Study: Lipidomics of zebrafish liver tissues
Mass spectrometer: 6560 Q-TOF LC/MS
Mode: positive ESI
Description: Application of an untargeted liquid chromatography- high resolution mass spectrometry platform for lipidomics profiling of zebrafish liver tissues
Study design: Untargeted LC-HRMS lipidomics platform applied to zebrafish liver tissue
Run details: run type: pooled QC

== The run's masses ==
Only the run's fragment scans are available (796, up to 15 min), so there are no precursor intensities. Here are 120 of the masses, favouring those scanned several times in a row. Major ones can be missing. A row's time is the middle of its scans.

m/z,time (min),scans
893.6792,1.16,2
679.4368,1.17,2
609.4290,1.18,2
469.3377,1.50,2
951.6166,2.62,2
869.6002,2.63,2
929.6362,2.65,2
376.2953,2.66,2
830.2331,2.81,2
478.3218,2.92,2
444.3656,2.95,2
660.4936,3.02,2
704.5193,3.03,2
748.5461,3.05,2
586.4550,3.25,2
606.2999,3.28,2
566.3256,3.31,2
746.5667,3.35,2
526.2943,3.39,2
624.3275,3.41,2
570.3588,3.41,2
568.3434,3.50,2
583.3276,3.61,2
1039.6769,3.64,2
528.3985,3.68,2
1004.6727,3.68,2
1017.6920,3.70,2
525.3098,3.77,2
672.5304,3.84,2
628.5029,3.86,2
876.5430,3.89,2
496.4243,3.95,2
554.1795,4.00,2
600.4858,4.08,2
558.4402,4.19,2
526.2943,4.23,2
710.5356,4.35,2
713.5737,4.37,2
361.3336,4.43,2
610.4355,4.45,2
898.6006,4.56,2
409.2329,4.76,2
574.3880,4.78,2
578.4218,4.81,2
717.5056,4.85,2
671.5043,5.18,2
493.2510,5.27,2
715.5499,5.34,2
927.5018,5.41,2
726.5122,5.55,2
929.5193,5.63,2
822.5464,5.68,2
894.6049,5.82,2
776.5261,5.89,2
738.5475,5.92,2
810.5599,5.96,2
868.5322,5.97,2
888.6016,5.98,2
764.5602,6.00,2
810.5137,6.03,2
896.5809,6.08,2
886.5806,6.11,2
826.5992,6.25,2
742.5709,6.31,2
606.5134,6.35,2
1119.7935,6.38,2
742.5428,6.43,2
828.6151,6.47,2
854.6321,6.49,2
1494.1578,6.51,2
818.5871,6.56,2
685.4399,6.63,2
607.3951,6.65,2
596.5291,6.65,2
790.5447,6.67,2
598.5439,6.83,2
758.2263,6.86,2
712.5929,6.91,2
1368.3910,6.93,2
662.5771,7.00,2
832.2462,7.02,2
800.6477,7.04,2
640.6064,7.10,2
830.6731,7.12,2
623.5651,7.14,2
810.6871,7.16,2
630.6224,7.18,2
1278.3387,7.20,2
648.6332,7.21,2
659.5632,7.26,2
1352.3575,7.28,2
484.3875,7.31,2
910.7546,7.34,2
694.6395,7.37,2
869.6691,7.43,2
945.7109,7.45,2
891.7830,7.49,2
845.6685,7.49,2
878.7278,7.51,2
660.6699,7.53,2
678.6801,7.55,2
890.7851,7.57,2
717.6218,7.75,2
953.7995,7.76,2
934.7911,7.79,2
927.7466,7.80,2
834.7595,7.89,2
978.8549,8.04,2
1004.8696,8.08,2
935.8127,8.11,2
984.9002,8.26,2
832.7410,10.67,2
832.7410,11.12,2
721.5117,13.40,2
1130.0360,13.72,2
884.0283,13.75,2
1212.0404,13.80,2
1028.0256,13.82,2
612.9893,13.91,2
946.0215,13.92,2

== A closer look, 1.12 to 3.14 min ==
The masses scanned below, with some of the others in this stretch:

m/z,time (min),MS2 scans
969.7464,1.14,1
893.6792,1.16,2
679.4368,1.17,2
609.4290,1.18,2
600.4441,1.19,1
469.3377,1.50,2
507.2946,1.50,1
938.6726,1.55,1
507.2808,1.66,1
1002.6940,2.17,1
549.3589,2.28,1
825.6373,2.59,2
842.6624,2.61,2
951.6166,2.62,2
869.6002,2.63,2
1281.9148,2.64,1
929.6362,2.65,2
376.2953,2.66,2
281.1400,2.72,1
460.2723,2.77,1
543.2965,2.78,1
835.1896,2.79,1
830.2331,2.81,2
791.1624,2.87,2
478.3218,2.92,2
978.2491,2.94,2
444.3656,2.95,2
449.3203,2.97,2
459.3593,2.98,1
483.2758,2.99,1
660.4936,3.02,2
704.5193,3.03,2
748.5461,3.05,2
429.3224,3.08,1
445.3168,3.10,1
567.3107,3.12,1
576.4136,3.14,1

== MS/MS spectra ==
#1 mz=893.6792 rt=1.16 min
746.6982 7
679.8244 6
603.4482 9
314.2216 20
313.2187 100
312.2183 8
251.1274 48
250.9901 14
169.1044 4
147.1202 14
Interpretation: Tentative composition C51H94N2O8P+.

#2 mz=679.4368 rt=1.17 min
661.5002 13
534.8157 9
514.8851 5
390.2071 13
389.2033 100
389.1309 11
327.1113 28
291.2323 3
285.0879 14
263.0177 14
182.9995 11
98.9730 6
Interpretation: Tentative composition C38H64O8P+. A better scan would help confirm this.

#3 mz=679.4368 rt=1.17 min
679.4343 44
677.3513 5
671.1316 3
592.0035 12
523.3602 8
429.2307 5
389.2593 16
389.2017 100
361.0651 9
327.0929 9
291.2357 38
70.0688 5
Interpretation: Tentative composition C38H64O8P+. A better scan would help confirm this.

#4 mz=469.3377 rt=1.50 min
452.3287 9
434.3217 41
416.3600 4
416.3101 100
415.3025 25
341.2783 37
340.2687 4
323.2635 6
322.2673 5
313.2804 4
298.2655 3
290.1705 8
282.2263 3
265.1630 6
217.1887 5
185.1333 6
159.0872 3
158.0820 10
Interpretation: Neutral losses: 3 H2O to 415.3025. Fragments with one fitting formula: 158.0820 C7H12NO3+. No confident formula. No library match.

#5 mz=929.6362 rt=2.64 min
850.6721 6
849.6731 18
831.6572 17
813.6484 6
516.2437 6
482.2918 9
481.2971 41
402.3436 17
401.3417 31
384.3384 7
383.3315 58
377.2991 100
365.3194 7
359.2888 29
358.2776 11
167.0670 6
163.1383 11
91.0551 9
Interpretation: Neutral losses: SO3 to 849.6731. Fragments with one fitting formula: 91.0551 C7H7+. No confident formula. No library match.

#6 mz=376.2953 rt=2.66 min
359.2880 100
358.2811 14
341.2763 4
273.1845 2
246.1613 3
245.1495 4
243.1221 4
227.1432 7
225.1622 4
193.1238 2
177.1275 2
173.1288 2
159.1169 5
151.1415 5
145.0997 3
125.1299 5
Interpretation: Neutral losses: H2O to 358.2811. No confident formula. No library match.

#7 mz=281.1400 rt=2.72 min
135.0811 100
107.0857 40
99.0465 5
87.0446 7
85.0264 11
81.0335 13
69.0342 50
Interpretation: The ion is C15H21O5+.
Peak formulas, by exact mass: 69.0342 C4H5O+; 81.0335 C5H5O+; 87.0446 C4H7O2+; 107.0857 C8H11+; 135.0811 C9H11O+
Structure candidates for C15H22O6 [M+H-H2O]+, most likely first: Cc1ccc(C2OC(CO)C(O)C(C(O)CO)O2)cc1C, p=27%; Cc1ccc(C2OCC(O)C(C(O)C(O)CO)O2)cc1C, p=9%; Cc1ccc(C2OCC(O)C(C(O)C(O)CO)O2)c(C)c1, p=7%; none of these, p=57%

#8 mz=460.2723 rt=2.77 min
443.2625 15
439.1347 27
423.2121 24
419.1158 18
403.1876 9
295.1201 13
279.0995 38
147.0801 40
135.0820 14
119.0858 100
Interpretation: Tentative composition C26H38NO6+.

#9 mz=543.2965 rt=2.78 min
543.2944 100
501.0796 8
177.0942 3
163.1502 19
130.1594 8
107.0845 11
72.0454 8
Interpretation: Tentative composition C29H44NaO8+. Another ion of the same compound would help confirm this.

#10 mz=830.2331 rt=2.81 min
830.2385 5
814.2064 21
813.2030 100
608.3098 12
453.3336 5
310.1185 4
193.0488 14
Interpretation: Tentatively O=C1OCCOCCOC(=O)c2ccc(cc2)C(=O)OCCOC(=O)c2ccc(cc2)C(=O)OCCOC(=O)c2ccc(cc2)C(=O)OCCOC(=O)c2ccc1cc2 (C42H36O17, [M+NH4]+).
Peak formulas, by exact mass: 193.0488 C10H9O4+; 813.2030 C42H37O17+ loss of NH3
Structure candidates for C42H36O17 [M+NH4]+, most likely first: O=C1OCCOCCOC(=O)c2ccc(cc2)C(=O)OCCOC(=O)c2ccc(cc2)C(=O)OCCOC(=O)c2ccc(cc2)C(=O)OCCOC(=O)c2ccc1cc2, p=53%; none of these, p=47%

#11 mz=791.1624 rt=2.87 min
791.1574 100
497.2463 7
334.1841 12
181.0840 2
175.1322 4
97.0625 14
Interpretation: Tentative composition C40H32NaO16+. Another ion of the same compound would help confirm this.

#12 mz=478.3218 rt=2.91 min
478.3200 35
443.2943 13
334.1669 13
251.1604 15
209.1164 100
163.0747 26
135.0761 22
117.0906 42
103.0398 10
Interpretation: Tentatively CC(C)OCC(O)COc1ccc(C(C)(C)c2ccc(OCC(O)COC(C)C)cc2)cc1 (C27H40O6, [M+NH4]+). Class: Benzene and substituted derivatives. A better scan would help confirm this.
Peak formulas, by exact mass: 103.0398 C4H7O3+; 117.0906 C6H13O2+; 163.0747 C10H11O2+; 209.1164 C12H17O3+; 478.3200 C27H44NO6+ precursor
Structure candidates for C27H40O6 [M+NH4]+, most likely first: CC(C)OCC(O)COc1ccc(C(C)(C)c2ccc(OCC(O)COC(C)C)cc2)cc1, p=52%; none of these, p=48%

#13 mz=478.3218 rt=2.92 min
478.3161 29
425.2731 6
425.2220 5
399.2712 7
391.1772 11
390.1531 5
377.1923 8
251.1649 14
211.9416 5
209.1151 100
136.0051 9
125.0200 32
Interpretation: The ion is C27H44NO6+. A better scan would help confirm this. Much of the strong signal is not assigned to this ion.

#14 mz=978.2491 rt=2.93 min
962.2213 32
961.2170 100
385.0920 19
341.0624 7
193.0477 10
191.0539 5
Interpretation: [M+NH4]+ of C50H40O20, probably O=C1OCCOC(=O)c2ccc(cc2)C(=O)OCCOC(=O)c2ccc(cc2)C(=O)OCCOC(=O)c2ccc(cc2)C(=O)OCCOC(=O)c2ccc(cc2)C(=O)OCCOC(=O)c2ccc1cc2.
Peak formulas, by exact mass: 191.0539 C7H11O6+; 385.0920 C20H17O8+; 961.2170 C50H41O20+ loss of NH3
Structure candidates for C50H40O20 [M+NH4]+, most likely first: O=C1OCCOC(=O)c2ccc(cc2)C(=O)OCCOC(=O)c2ccc(cc2)C(=O)OCCOC(=O)c2ccc(cc2)C(=O)OCCOC(=O)c2ccc(cc2)C(=O)OCCOC(=O)c2ccc1cc2, p=79%; none of these, p=21%

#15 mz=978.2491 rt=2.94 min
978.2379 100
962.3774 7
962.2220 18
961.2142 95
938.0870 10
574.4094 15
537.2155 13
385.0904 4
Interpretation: [M+NH4]+ of C50H40O20, probably O=C1OCCOC(=O)c2ccc(cc2)C(=O)OCCOC(=O)c2ccc(cc2)C(=O)OCCOC(=O)c2ccc(cc2)C(=O)OCCOC(=O)c2ccc(cc2)C(=O)OCCOC(=O)c2ccc1cc2. A better scan would help confirm this.
Peak formulas, by exact mass: 961.2142 C50H41O20+ loss of NH3; 962.2220 C50H42O20+•; 978.2379 C50H44NO20+ precursor
Structure candidates for C50H40O20 [M+NH4]+, most likely first: O=C1OCCOC(=O)c2ccc(cc2)C(=O)OCCOC(=O)c2ccc(cc2)C(=O)OCCOC(=O)c2ccc(cc2)C(=O)OCCOC(=O)c2ccc(cc2)C(=O)OCCOC(=O)c2ccc1cc2, p=75%; none of these, p=25%

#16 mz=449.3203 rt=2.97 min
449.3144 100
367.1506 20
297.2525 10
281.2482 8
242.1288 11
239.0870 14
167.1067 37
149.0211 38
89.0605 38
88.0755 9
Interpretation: Fragments with one fitting formula: 89.0605 C4H9O2+, 88.0755 C4H10NO+. Possible markers: 89.0605 (polyethylene glycol unit). No confident formula. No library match.

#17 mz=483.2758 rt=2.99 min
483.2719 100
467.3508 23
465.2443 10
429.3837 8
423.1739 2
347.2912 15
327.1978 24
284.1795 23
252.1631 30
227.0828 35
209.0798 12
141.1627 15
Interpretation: Appears at about the same time as scan 12, and the two masses fit one molecule, C27H40O6, as [M+NH4]+ there and [M+Na]+ here. That would make the ion C27H40NaO6+.

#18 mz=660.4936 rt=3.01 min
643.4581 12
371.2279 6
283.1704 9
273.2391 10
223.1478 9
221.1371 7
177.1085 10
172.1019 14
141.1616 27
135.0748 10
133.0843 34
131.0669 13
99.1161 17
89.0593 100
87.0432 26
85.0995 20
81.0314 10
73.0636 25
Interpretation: Tentative composition C32H70NO12+. A better scan would help confirm this.
Peak formulas, by exact mass: 87.0432 C4H7O2+; 89.0593 C4H9O2+; 99.1161 C7H15+; 221.1371 C10H21O5+; 223.1478 C17H19+; 283.1704 C19H23O2+; 371.2279 C16H35O9+; 643.4581 C32H67O12+ loss of NH3

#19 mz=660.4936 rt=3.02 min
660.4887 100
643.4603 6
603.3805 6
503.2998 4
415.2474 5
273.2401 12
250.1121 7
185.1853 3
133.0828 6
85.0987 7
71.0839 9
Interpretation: Tentative composition C32H70NO12+. A better scan would help confirm this.

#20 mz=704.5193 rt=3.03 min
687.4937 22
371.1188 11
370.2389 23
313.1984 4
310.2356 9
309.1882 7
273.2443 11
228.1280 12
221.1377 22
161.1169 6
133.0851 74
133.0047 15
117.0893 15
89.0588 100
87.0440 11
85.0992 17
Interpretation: Tentative composition C34H74NO13+. Class: Organooxygen compounds.
Peak formulas, by exact mass: 87.0440 C4H7O2+; 89.0588 C4H9O2+; 133.0851 C6H13O3+; 161.1169 C8H17O3+; 221.1377 C10H21O5+; 273.2443 C19H31N+•; 310.2356 C18H32NO3+; 370.2389 C23H32NO3+

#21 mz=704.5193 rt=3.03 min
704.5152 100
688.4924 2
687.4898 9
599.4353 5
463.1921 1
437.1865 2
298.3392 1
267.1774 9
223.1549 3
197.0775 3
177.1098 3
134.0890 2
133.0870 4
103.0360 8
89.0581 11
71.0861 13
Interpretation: Tentative composition C34H74NO13+. A better scan would help confirm this.

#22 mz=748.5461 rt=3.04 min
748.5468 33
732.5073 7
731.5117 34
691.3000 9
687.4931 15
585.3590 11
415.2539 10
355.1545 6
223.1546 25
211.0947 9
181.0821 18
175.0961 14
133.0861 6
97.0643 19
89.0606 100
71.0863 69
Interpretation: Tentative composition C36H78NO14+.
Peak formulas, by exact mass: 71.0863 C5H11+; 89.0606 C4H9O2+; 97.0643 C6H9O+; 133.0861 C6H13O3+; 175.0961 C8H15O4+; 223.1546 C10H23O5+; 415.2539 C18H39O10+; 731.5117 C36H75O14+ loss of NH3; 732.5073 C35H74NO14+ loss of CH4; 748.5468 C36H78NO14+ precursor
Structure candidates for C36H74O14 [M+NH4]+, most likely first: CCCCCCCCCCOCCOCCOCCOCCOCCOCCOCCOCCOCCOCCOCCOCCOCCO, p=12%; none of these, p=88%

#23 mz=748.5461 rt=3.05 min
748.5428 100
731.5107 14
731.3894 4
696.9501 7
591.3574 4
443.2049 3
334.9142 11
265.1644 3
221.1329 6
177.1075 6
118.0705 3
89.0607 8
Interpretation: Tentative composition C36H78NO14+. A better scan would help confirm this.

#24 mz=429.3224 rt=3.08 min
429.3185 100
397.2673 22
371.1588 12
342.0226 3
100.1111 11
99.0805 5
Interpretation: The ion is C22H46NaO6+. Another ion of the same compound would help confirm this.

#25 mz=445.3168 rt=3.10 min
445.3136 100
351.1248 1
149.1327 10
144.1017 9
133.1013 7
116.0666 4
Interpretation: [M+Na]+ of C22H46O7; a weak lead is CCCCCCCCCCOCCOCCOCCOCCOCCOCCO or something close to it. Class: Organooxygen compounds. Another ion of the same compound would help confirm this.
Peak formulas, by exact mass: 133.1013 C10H13+; 149.1327 C11H17+; 445.3136 C22H46NaO7+ precursor

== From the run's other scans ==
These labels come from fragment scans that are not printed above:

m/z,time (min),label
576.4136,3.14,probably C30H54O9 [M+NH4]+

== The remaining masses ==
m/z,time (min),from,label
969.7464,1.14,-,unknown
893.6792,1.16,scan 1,tentatively C51H94N2O8P+
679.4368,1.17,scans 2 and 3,tentatively C38H64O8P+
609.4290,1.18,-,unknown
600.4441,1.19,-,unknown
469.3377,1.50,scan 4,unknown
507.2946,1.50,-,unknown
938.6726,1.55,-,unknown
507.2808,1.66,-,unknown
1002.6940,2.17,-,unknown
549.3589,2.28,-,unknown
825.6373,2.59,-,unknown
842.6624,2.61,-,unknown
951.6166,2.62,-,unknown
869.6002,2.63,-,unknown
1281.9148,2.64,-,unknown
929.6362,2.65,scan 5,unknown
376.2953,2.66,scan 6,unknown
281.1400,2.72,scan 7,C15H21O5+
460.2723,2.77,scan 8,tentatively C26H38NO6+
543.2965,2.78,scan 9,tentatively C29H44NaO8+
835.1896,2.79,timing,"probably [M+Na]+ of the molecule that gives 830.2331 (C42H36O17), usually a lab contaminant"
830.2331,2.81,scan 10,"tentatively O=C1OCCOCCOC(=O)c2ccc(cc2)C(=O)OCCOC(=O)c2ccc(cc2)C(=O)OCCOC(=O)c2ccc(cc2)C(=O)OCCOC(=O)c2ccc1cc2, C42H36O17 [M+NH4]+, usually a lab contaminant"
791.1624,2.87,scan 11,tentatively C40H32NaO16+
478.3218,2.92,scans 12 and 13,"tentatively CC(C)OCC(O)COc1ccc(C(C)(C)c2ccc(OCC(O)COC(C)C)cc2)cc1, C27H40O6 [M+NH4]+, usually a lab contaminant"
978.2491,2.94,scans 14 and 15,"likely O=C1OCCOC(=O)c2ccc(cc2)C(=O)OCCOC(=O)c2ccc(cc2)C(=O)OCCOC(=O)c2ccc(cc2)C(=O)OCCOC(=O)c2ccc(cc2)C(=O)OCCOC(=O)c2ccc1cc2, C50H40O20 [M+NH4]+, usually a lab contaminant"
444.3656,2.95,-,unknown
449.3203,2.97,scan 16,unknown
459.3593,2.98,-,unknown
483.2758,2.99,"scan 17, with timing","probably [M+Na]+ of the molecule that gives 478.3218 (C27H40O6), usually a lab contaminant"
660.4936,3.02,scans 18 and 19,tentatively C32H70NO12+
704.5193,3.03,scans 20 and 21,tentatively C34H74NO13+
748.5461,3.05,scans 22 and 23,tentatively C36H78NO14+
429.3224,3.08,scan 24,probably C22H46NaO6+
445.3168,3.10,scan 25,"tentatively CCCCCCCCCCOCCOCCOCCOCCOCCOCCO or an isomer, C22H46O7 [M+Na]+, usually a lab contaminant"
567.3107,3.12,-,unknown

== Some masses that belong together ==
- At 2.81 min, 2 masses probably come from one molecule, tentatively O=C1OCCOCCOC(=O)c2ccc(cc2)C(=O)OCCOC(=O)c2ccc(cc2)C(=O)OCCOC(=O)c2ccc(cc2)C(=O)OCCOC(=O)c2ccc1cc2 (C42H36O17), usually a lab contaminant: 830.2331 [M+NH4]+ and 835.1896 [M+Na]+.
- At 2.92 min, 2 masses probably come from one molecule, tentatively CC(C)OCC(O)COc1ccc(C(C)(C)c2ccc(OCC(O)COC(C)C)cc2)cc1 (C27H40O6), usually a lab contaminant: 478.3218 [M+NH4]+ and 483.2758 [M+Na]+.